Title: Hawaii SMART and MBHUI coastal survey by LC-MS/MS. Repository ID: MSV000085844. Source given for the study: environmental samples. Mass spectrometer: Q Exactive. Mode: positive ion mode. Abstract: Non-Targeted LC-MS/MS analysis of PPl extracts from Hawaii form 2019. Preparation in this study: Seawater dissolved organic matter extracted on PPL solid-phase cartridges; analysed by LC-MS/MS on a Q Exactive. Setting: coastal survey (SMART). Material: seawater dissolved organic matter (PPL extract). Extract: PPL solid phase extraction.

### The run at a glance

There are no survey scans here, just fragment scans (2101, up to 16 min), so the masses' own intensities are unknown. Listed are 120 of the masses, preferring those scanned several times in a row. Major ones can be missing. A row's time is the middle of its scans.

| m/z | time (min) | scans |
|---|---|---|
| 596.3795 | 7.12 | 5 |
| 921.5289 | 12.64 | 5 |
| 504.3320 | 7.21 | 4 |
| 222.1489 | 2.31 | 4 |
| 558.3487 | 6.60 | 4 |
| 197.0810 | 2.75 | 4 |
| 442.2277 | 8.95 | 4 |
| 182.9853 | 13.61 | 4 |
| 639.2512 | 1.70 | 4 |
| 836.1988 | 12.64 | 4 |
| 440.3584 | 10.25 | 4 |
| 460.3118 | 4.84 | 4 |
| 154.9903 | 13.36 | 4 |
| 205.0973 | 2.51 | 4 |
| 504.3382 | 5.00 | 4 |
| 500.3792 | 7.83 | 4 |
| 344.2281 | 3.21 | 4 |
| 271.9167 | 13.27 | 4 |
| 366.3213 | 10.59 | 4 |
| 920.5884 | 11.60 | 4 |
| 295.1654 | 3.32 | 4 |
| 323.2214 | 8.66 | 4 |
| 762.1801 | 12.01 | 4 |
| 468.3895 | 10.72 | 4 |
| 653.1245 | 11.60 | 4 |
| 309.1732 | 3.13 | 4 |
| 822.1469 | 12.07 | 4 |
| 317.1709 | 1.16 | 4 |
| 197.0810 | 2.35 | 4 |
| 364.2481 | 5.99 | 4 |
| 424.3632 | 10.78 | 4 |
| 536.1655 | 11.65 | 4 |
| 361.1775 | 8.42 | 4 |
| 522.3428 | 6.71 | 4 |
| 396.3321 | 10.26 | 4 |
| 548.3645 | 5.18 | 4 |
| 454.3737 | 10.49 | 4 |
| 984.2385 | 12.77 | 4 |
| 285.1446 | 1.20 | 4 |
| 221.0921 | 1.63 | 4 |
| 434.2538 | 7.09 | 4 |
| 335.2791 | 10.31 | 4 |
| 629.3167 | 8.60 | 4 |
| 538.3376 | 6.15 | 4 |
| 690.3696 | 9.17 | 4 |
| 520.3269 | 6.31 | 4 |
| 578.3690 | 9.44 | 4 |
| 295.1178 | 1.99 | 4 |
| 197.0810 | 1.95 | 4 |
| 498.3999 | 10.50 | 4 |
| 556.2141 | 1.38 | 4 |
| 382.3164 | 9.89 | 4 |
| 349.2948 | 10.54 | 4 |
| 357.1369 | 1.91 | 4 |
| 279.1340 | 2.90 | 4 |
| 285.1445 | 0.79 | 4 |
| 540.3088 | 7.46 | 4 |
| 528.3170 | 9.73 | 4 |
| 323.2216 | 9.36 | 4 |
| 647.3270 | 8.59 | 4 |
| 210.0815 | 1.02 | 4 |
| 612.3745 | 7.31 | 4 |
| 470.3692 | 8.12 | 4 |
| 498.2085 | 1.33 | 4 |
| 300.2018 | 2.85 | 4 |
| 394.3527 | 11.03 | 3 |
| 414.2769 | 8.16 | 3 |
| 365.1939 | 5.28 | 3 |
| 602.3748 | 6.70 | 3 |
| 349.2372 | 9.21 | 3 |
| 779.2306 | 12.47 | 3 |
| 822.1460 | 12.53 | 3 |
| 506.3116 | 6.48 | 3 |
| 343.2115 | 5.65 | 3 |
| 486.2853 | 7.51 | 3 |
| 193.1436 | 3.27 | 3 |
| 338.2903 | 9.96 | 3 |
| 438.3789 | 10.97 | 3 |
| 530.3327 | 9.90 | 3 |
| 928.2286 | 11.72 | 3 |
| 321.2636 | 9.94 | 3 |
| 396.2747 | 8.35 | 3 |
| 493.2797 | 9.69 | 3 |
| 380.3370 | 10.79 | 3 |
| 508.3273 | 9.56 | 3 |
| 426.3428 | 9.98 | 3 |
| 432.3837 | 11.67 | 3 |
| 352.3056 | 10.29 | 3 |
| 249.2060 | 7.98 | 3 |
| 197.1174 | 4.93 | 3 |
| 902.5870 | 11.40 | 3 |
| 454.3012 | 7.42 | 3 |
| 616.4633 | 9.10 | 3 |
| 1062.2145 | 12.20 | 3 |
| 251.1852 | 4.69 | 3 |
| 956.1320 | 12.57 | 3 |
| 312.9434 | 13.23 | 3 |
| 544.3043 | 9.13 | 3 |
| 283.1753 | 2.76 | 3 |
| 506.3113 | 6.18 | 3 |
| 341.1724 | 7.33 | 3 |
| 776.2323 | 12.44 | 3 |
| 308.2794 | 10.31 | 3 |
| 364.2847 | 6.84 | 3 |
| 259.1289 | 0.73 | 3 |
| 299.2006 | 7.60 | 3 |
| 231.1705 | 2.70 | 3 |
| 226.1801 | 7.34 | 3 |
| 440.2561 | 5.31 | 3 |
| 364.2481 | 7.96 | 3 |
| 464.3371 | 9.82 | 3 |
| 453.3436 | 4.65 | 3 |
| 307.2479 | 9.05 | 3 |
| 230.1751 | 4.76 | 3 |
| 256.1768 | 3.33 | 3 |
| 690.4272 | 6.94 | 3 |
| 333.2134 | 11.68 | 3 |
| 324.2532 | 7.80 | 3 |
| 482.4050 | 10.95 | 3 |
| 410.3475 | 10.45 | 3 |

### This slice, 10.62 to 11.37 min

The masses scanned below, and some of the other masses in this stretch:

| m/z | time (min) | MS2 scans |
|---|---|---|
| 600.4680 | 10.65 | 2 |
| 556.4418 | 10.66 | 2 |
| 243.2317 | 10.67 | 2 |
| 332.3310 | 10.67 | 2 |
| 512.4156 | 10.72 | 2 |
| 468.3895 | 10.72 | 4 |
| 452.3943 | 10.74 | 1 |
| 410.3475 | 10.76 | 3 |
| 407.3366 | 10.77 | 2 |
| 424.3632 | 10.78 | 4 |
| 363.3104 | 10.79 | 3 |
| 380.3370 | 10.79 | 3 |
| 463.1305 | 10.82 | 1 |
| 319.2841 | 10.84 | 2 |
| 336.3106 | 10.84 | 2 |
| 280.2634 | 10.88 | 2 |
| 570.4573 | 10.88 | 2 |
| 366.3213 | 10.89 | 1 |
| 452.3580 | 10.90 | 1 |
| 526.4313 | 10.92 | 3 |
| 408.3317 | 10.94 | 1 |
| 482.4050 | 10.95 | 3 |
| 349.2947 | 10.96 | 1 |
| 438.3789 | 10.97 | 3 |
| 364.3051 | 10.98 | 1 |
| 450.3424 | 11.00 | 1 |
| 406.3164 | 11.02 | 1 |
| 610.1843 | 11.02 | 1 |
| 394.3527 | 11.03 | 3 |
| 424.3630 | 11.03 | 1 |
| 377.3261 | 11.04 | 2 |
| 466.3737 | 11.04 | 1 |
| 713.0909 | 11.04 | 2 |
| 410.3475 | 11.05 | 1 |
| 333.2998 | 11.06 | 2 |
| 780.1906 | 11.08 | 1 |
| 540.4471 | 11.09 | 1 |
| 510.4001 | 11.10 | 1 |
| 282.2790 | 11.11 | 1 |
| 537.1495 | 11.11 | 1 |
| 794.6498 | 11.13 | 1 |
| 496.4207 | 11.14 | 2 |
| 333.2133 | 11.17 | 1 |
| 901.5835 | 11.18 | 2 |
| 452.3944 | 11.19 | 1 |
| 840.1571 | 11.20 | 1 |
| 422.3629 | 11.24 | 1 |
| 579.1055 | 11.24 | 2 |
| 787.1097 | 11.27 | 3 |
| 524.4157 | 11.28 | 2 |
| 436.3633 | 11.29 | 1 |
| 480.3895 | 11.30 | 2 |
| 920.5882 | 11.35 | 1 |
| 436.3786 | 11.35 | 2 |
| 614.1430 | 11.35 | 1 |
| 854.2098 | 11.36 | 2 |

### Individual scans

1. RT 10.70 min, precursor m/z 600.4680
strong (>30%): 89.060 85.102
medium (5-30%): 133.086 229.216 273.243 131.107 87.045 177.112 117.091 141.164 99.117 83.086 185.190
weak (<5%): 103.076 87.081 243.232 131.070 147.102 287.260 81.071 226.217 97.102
[M+NH4]+ of C30H62O10; probably Polidocanol, CCCCCCCCCCCCOCCOCCOCCOCCOCCOCCOCCOCCOCCO or a near isomer. Estimated probability 0.86. Class: Organooxygen compounds.
Peak formulas, by exact mass:
- 83.086 C6H11+
- 85.102 C6H13+
- 87.045 C4H7O2+
- 87.081 C5H11O+
- 89.060 C4H9O2+
- 99.117 C7H15+
- 103.076 C5H11O2+
- 117.091 C6H13O2+
- 131.107 C7H15O2+
- 133.086 C6H13O3+
- 141.164 C10H21+
- 177.112 C8H17O4+
- 185.190 C12H25O+
- 229.216 C14H29O2+
- 243.232 C15H31O2+
- 273.243 C16H33O3+

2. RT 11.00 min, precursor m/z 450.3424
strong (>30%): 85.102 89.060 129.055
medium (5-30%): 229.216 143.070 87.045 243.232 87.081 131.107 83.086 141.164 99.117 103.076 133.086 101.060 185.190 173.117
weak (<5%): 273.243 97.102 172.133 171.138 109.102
Tentative composition C23H48NO7+. Estimated probability 0.84.
Peak formulas, by exact mass:
- 83.086 C6H11+
- 85.102 C6H13+
- 87.045 C4H7O2+
- 87.081 C5H11O+
- 89.060 C4H9O2+
- 97.102 C7H13+
- 99.117 C7H15+
- 101.060 C5H9O2+
- 103.076 C5H11O2+
- 109.102 C8H13+
- 129.055 C6H9O3+
- 131.107 C7H15O2+
- 133.086 C6H13O3+
- 141.164 C10H21+
- 143.070 C7H11O3+
- 171.138 C10H19O2+
- 172.133 C9H18NO2+
- 173.117 C9H17O3+
- 185.190 C12H25O+
- 229.216 C14H29O2+
- 243.232 C15H31O2+
- 273.243 C16H33O3+

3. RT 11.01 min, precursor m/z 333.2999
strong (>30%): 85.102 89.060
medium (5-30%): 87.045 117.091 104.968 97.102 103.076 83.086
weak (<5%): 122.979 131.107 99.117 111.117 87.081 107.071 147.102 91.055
Tentatively 2-[2-(2-tridecoxyethoxy)ethoxy]ethanol, CCCCCCCCCCCCCOCCOCCOCCO or a related isomer (C19H40O4, [M+H]+). Estimated probability 0.52. Class: Organooxygen compounds.
Peak formulas, by exact mass:
- 83.086 C6H11+
- 85.102 C6H13+
- 87.045 C4H7O2+
- 97.102 C7H13+
- 103.076 C5H11O2+
- 117.091 C6H13O2+
- 131.107 C7H15O2+

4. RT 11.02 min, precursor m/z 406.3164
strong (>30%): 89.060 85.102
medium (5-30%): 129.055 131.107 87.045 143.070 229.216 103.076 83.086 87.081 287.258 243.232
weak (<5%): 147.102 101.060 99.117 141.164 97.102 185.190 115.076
C21H44NO6+; most likely C21H40O6 as [M+NH4]+. No structure assigned. Estimated probability 0.98.
Peak formulas, by exact mass:
- 83.086 C6H11+
- 85.102 C6H13+
- 87.045 C4H7O2+
- 87.081 C5H11O+
- 101.060 C5H9O2+
- 103.076 C5H11O2+
- 129.055 C6H9O3+
- 131.107 C7H15O2+
- 143.070 C7H11O3+
- 147.102 C7H15O3+
- 229.216 C14H29O2+
- 243.232 C15H31O2+
- 287.258 C17H35O3+

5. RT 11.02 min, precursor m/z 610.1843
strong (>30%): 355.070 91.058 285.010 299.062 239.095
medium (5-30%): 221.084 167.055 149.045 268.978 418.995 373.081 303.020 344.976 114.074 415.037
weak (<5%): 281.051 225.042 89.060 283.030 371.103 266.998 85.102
Likely siloxane background ion. Estimated probability 0.95.

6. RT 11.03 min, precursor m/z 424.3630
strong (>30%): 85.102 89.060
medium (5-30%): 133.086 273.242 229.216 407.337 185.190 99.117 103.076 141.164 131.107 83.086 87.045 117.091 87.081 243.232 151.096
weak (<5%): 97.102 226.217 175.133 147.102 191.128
[M+NH4]+ of C22H46O6; probably Laureth-5, CCCCCCCCCCCCOCCOCCOCCOCCOCCO or a near isomer. Estimated probability 0.71. Class: Organooxygen compounds.
Peak formulas, by exact mass:
- 83.086 C6H11+
- 85.102 C6H13+
- 87.045 C4H7O2+
- 87.081 C5H11O+
- 97.102 C7H13+
- 99.117 C7H15+
- 103.076 C5H11O2+
- 117.091 C6H13O2+
- 131.107 C7H15O2+
- 141.164 C10H21+
- 147.102 C7H15O3+
- 151.096 C6H15O4+
- 175.133 C9H19O3+
- 185.190 C12H25O+
- 226.217 C14H28NO+
- 229.216 C14H29O2+
- 407.337 C22H47O6+ (NH3 lost)

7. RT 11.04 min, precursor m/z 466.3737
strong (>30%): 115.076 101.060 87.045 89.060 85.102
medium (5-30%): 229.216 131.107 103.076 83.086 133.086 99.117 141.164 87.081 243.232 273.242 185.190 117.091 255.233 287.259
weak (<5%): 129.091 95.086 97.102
Tentatively C=COCCOCCOCCOCCOCCOCCOCCCCCCCCCC or a related isomer (C24H48O7, [M+NH4]+). Estimated probability 0.50.
Chance of each structure for C24H48O7 [M+NH4]+:
- C=COCCOCCOCCOCCOCCOCCOCCCCCCCCCC (0.21)
- none of these (0.79)
Peak formulas, by exact mass:
- 83.086 C6H11+
- 85.102 C6H13+
- 87.045 C4H7O2+
- 87.081 C5H11O+
- 95.086 C7H11+
- 99.117 C7H15+
- 101.060 C5H9O2+
- 103.076 C5H11O2+
- 115.076 C6H11O2+
- 117.091 C6H13O2+
- 129.091 C7H13O2+
- 131.107 C7H15O2+
- 141.164 C10H21+
- 185.190 C12H25O+
- 229.216 C14H29O2+
- 243.232 C15H31O2+
- 255.233 C16H31O2+
- 287.259 C17H35O3+

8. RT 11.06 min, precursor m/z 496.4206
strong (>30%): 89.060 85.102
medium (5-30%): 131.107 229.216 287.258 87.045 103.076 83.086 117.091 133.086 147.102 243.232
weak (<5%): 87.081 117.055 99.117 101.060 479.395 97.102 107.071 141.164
C26H58NO7+; most likely C26H54O7 as [M+NH4]+. No structure assigned. Estimated probability 0.99. Class: Organooxygen compounds.
Peak formulas, by exact mass:
- 83.086 C6H11+
- 85.102 C6H13+
- 87.045 C4H7O2+
- 103.076 C5H11O2+
- 117.091 C6H13O2+
- 131.107 C7H15O2+
- 147.102 C7H15O3+
- 229.216 C14H29O2+
- 243.232 C15H31O2+

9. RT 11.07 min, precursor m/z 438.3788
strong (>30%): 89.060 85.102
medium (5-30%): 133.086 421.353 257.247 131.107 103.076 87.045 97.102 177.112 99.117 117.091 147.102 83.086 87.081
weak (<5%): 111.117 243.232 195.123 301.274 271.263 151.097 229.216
C23H52NO6+; most likely C23H48O6 as [M+NH4]+. No structure assigned. Estimated probability 0.96. Class: Organooxygen compounds.
Chance of each structure for C23H48O6 [M+NH4]+:
- CCCCCCCCCCOCC(C)OCC(C)OCC(C)OCCOCCO (in silico) (0.17)
- none of these (0.83)
Peak formulas, by exact mass:
- 83.086 C6H11+
- 85.102 C6H13+
- 87.045 C4H7O2+
- 87.081 C5H11O+
- 97.102 C7H13+
- 99.117 C7H15+
- 103.076 C5H11O2+
- 111.117 C8H15+
- 117.091 C6H13O2+
- 131.107 C7H15O2+
- 147.102 C7H15O3+
- 421.353 C23H49O6+ (NH3 lost)

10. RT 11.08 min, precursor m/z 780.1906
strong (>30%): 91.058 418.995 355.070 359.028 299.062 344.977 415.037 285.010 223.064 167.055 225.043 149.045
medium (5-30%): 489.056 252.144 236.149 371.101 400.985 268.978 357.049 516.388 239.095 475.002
Likely siloxane background ion. Estimated probability 0.95.

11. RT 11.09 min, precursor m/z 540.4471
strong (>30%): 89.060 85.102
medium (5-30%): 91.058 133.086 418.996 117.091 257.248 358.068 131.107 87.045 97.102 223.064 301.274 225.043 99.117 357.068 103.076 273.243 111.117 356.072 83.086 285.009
C28H62NO8+; most likely C28H58O8 as [M+NH4]+. No structure assigned. Estimated probability 0.75. Class: Organooxygen compounds.
Chance of each structure for C28H58O8 [M+NH4]+:
- CCCCCCCCCCCCCCOCCOCCOCCOCCOCCOCCOCCO (0.44)
- CCCCCCCCOCCOCCOCCOCCOCCOCCOCCOCCCCCC (0.04)
- none of these (0.52)
Peak formulas, by exact mass:
- 83.086 C6H11+
- 85.102 C6H13+
- 87.045 C4H7O2+
- 97.102 C7H13+
- 99.117 C7H15+
- 103.076 C5H11O2+
- 111.117 C8H15+
- 117.091 C6H13O2+
- 131.107 C7H15O2+
- 257.248 C16H33O2+
- 273.243 C16H33O3+

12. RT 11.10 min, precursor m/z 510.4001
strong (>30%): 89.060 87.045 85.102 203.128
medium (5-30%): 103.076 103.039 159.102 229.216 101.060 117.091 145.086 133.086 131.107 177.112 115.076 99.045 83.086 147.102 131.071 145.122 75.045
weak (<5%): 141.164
Tentative composition C26H56NO8+. This spectrum alone may not be enough to confirm it. Estimated probability 0.62.
Chance of each structure for C26H52O8 [M+NH4]+:
- CCCCCCCCCCCCCC(=O)OCCOCCOCCOCCOCCOCCO (0.34)
- none of these (0.66)
Peak formulas, by exact mass:
- 75.045 C3H7O2+
- 83.086 C6H11+
- 85.102 C6H13+
- 87.045 C4H7O2+
- 89.060 C4H9O2+
- 99.045 C5H7O2+
- 101.060 C5H9O2+
- 103.039 C4H7O3+
- 103.076 C5H11O2+
- 115.076 C6H11O2+
- 117.091 C6H13O2+
- 131.071 C6H11O3+
- 131.107 C7H15O2+
- 133.086 C6H13O3+
- 141.164 C10H21+
- 145.086 C7H13O3+
- 145.122 C8H17O2+
- 147.102 C7H15O3+
- 159.102 C8H15O3+
- 177.112 C8H17O4+
- 203.128 C10H19O4+
- 229.216 C14H29O2+

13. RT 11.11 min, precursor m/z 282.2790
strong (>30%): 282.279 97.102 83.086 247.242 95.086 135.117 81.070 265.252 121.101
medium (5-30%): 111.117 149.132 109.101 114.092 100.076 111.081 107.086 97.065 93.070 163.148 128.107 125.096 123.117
Tentatively the lipid FA 18:1 amide (C18H35NO, [M+H]+). Estimated probability 0.52.
Peak formulas, by exact mass:
- 81.070 C6H9+
- 83.086 C6H11+
- 93.070 C7H9+
- 95.086 C7H11+
- 97.065 C6H9O+
- 97.102 C7H13+
- 100.076 C5H10NO+
- 107.086 C8H11+
- 109.101 C8H13+
- 111.081 C7H11O+
- 111.117 C8H15+
- 114.092 C6H12NO+
- 121.101 C9H13+
- 123.117 C9H15+
- 125.096 C8H13O+
- 128.107 C7H14NO+
- 135.117 C10H15+
- 149.132 C11H17+
- 247.242 C18H31+ (H2O + NH3 lost)
- 265.252 C18H33O+ (NH3 lost)
- 282.279 C18H36NO+ precursor

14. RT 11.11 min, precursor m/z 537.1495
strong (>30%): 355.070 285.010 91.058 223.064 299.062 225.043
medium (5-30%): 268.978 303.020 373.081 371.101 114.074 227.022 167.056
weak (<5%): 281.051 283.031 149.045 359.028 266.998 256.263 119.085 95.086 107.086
Likely siloxane background ion. Estimated probability 0.95.

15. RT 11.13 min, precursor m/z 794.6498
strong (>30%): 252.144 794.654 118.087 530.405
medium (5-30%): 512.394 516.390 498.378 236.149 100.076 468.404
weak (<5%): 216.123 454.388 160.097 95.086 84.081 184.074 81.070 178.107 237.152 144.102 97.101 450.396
Tentative composition C47H88NO8+. Estimated probability 0.56.
Peak formulas, by exact mass:
- 100.076 C5H10NO+
- 118.087 C5H12NO2+
- 216.123 C10H18NO4+
- 236.149 C10H22NO5+
- 252.144 C10H22NO6+
- 512.394 C29H54NO6+
- 516.390 C28H54NO7+
- 530.405 C29H56NO7+
- 794.654 C47H88NO8+ precursor

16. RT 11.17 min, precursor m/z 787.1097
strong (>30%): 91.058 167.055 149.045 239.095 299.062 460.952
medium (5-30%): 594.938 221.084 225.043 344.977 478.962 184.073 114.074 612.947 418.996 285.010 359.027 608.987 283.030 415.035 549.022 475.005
Likely siloxane background ion. Estimated probability 0.95.

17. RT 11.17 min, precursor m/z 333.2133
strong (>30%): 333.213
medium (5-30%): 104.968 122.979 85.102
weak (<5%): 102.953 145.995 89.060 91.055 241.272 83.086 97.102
By mass alone: 91.055 C7H7+, 89.060 C4H9O2+, 85.102 C6H13+.

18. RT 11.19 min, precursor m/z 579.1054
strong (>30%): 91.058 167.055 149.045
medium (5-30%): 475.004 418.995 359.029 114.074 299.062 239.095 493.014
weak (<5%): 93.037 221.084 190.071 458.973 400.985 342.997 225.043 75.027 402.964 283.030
Likely siloxane background ion. Estimated probability 0.95.

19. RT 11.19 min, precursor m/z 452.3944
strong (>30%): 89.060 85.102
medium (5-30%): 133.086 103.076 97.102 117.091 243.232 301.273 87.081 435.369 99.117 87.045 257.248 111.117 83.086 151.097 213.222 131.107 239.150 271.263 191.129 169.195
Tentatively CCCCCCCCCCCCCCOCCOCCOCCOCCOCCO or a related isomer (C24H50O6, [M+NH4]+). Estimated probability 0.52. Class: Organooxygen compounds.
Peak formulas, by exact mass:
- 83.086 C6H11+
- 85.102 C6H13+
- 87.045 C4H7O2+
- 87.081 C5H11O+
- 97.102 C7H13+
- 99.117 C7H15+
- 103.076 C5H11O2+
- 111.117 C8H15+
- 117.091 C6H13O2+
- 131.107 C7H15O2+
- 151.097 C6H15O4+
- 169.195 C12H25+
- 191.129 C9H19O4+
- 213.222 C14H29O+
- 239.150 C10H23O6+
- 243.232 C15H31O2+
- 435.369 C24H51O6+ (NH3 lost)

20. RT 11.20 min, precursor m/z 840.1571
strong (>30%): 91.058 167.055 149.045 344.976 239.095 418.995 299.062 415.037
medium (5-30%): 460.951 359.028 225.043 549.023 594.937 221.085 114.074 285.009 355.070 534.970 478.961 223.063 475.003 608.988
Likely siloxane background ion. Estimated probability 0.95.

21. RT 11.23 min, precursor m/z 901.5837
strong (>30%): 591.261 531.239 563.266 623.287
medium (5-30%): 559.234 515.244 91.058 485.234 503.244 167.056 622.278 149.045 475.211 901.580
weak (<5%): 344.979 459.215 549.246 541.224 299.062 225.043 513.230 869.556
C56H77N4O6+; most likely C56H76N4O6 as [M+H]+. No structure assigned. Estimated probability 0.93. Class: Tetrapyrroles and derivatives.
Peak formulas, by exact mass:
- 149.045 C5H9O5+
- 167.056 C5H11O6+
- 503.244 C31H35O6+
- 515.244 C32H35O6+
- 531.239 C33H31N4O3+
- 559.234 C34H31N4O4+
- 563.266 C34H35N4O4+
- 591.261 C35H35N4O5+
- 623.287 C36H39N4O6+
- 901.580 C56H77N4O6+ precursor

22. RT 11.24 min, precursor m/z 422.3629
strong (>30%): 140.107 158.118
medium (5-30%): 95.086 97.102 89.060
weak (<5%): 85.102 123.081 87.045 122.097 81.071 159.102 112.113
Level 3: related to FA 18:1 amide of gamma-aminobutyric acid, with +C4H6 (+54.0470 Da). (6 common, 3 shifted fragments) So [M+H]+ of C26H47NO3. The formula is firmer than the structure.
Peak formulas, by exact mass:
- 81.071 C6H9+
- 87.045 C4H7O2+
- 95.086 C7H11+
- 97.102 C7H13+
- 123.081 C8H11O+
- 140.107 C8H14NO+
- 158.118 C8H16NO2+

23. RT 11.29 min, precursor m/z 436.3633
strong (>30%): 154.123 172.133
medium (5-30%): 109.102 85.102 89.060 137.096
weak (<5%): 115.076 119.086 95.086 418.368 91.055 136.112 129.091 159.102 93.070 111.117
Tentative composition C23H50NO6+. Another ion of the same compound would help confirm this. Estimated probability 0.73.
Peak formulas, by exact mass:
- 85.102 C6H13+
- 109.102 C8H13+
- 115.076 C6H11O2+
- 119.086 C9H11+
- 137.096 C9H13O+
- 154.123 C9H16NO+
- 172.133 C9H18NO2+

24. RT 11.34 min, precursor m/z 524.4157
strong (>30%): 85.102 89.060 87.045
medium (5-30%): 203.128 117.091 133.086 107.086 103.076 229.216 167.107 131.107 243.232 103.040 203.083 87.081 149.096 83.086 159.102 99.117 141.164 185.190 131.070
Tentatively C=CCOCCOCCOCCOCCOCCOCCOCCOCCCCCCCCCC or a related isomer (C27H54O8, [M+NH4]+). Estimated probability 0.51.
Chance of each structure for C27H54O8 [M+NH4]+:
- C=CCOCCOCCOCCOCCOCCOCCOCCOCCCCCCCCCC (0.30)
- none of these (0.70)
Peak formulas, by exact mass:
- 83.086 C6H11+
- 85.102 C6H13+
- 87.045 C4H7O2+
- 87.081 C5H11O+
- 99.117 C7H15+
- 103.040 C4H7O3+
- 103.076 C5H11O2+
- 107.086 C8H11+
- 117.091 C6H13O2+
- 131.070 C6H11O3+
- 131.107 C7H15O2+
- 141.164 C10H21+
- 149.096 C10H13O+
- 159.102 C8H15O3+
- 167.107 C10H15O2+
- 185.190 C12H25O+
- 203.128 C10H19O4+
- 229.216 C14H29O2+
- 243.232 C15H31O2+

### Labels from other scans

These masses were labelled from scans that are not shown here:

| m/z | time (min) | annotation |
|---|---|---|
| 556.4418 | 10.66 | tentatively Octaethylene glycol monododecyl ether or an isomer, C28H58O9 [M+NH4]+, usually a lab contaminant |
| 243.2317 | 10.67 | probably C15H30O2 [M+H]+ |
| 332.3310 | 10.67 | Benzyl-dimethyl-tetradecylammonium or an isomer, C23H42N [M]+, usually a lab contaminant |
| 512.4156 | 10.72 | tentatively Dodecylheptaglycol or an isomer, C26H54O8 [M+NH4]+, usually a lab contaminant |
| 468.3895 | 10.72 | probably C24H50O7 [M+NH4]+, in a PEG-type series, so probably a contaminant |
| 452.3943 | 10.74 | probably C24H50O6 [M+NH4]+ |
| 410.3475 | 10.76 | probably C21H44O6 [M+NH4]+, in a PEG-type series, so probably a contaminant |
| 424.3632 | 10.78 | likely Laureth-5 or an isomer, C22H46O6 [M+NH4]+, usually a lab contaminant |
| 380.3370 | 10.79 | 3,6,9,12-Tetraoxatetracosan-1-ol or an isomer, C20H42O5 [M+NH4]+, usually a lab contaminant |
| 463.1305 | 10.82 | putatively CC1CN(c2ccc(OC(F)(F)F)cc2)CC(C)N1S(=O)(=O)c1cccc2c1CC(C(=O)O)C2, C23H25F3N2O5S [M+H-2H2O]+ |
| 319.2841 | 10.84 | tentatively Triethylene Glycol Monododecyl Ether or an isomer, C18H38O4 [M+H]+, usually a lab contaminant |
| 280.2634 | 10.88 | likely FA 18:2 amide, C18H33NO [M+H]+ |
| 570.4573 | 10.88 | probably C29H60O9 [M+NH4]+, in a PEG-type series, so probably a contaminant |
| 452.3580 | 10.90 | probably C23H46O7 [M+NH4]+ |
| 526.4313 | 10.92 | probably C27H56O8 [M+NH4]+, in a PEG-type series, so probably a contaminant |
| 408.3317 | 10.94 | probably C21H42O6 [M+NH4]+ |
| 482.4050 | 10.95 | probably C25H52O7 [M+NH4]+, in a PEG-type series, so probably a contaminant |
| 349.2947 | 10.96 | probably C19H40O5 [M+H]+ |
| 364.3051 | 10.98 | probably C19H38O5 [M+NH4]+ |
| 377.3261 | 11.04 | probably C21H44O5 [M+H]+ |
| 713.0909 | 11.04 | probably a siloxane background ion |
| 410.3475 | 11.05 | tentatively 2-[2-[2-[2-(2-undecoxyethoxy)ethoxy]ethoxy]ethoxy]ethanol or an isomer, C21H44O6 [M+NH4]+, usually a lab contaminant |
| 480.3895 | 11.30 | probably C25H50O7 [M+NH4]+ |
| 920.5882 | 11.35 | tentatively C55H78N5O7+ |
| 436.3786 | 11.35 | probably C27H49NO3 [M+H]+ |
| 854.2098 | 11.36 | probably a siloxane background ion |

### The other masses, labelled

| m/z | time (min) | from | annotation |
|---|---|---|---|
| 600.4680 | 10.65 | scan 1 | likely Polidocanol or an isomer, C30H62O10 [M+NH4]+, usually a lab contaminant |
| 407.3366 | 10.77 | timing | probably [M+H]+ of the molecule that gives 424.3632 (likely Laureth-5 or an isomer), usually a lab contaminant |
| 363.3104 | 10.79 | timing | probably [M+H]+ of the molecule that gives 380.3370 (3,6,9,12-Tetraoxatetracosan-1-ol or an isomer), usually a lab contaminant |
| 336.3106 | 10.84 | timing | probably [M+NH4]+ of the molecule that gives 319.2841 (tentatively Triethylene Glycol Monododecyl Ether or an isomer), usually a lab contaminant |
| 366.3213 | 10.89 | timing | probably [M+NH4]+ of the molecule that gives 349.2947 (C19H40O5) |
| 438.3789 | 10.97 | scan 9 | probably C23H48O6 [M+NH4]+, in a PEG-type series, so probably a contaminant |
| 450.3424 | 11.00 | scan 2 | tentatively C23H48NO7+ |
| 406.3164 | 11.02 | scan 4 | probably C21H40O6 [M+NH4]+ |
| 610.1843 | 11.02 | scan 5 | probably a siloxane background ion |
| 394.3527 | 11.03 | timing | probably [M+NH4]+ of the molecule that gives 377.3261 (C21H44O5) |
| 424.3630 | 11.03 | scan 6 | likely Laureth-5 or an isomer, C22H46O6 [M+NH4]+, usually a lab contaminant |
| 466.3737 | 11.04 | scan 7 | tentatively C=COCCOCCOCCOCCOCCOCCOCCCCCCCCCC or an isomer, C24H48O7 [M+NH4]+, usually a lab contaminant |
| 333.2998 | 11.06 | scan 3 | tentatively 2-[2-(2-tridecoxyethoxy)ethoxy]ethanol or an isomer, C19H40O4 [M+H]+, usually a lab contaminant |
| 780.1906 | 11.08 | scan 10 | probably a siloxane background ion |
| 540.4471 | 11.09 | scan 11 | probably C28H58O8 [M+NH4]+ |
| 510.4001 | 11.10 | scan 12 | tentatively C26H56NO8+ |
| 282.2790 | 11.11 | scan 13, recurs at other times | tentatively FA 18:1 amide, C18H35NO [M+H]+, usually a lab contaminant (perhaps background, or a peak's tail) |
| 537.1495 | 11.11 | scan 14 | probably a siloxane background ion |
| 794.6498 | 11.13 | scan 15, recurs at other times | tentatively C47H88NO8+ (perhaps background, or a peak's tail) |
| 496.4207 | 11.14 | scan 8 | probably C26H54O7 [M+NH4]+ |
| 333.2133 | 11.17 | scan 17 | no label |
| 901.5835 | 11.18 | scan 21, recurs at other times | probably C56H76N4O6 [M+H]+ (perhaps background, or a peak's tail) |
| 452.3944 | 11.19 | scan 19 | tentatively CCCCCCCCCCCCCCOCCOCCOCCOCCOCCO or an isomer, C24H50O6 [M+NH4]+, usually a lab contaminant |
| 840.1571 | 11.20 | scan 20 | probably a siloxane background ion |
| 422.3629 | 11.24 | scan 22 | probably C26H47NO3 [M+H]+ |
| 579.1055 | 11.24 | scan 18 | probably a siloxane background ion |
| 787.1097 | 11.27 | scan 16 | probably a siloxane background ion |
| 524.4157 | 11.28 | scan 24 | tentatively C=CCOCCOCCOCCOCCOCCOCCOCCOCCCCCCCCCC or an isomer, C27H54O8 [M+NH4]+, usually a lab contaminant |
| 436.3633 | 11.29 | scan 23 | tentatively C23H50NO6+ |
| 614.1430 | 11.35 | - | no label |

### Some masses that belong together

- At 10.78 min, 2 masses probably come from one molecule, likely Laureth-5 or an isomer (C22H46O6), usually a lab contaminant: 424.3632 [M+NH4]+ and 407.3366 [M+H]+.
- At 10.79 min, 2 masses probably come from one molecule, 3,6,9,12-Tetraoxatetracosan-1-ol or an isomer (C20H42O5), usually a lab contaminant: 380.3370 [M+NH4]+ and 363.3104 [M+H]+.
- At 10.84 min, 2 masses probably come from one molecule, tentatively Triethylene Glycol Monododecyl Ether or an isomer (C18H38O4), usually a lab contaminant: 319.2841 [M+H]+ and 336.3106 [M+NH4]+.
- At 10.96 min, 2 masses probably come from one molecule, C19H40O5: 349.2947 [M+H]+ and 366.3213 [M+NH4]+.
- At 11.04 min, 2 masses probably come from one molecule, C21H44O5: 377.3261 [M+H]+ and 394.3527 [M+NH4]+.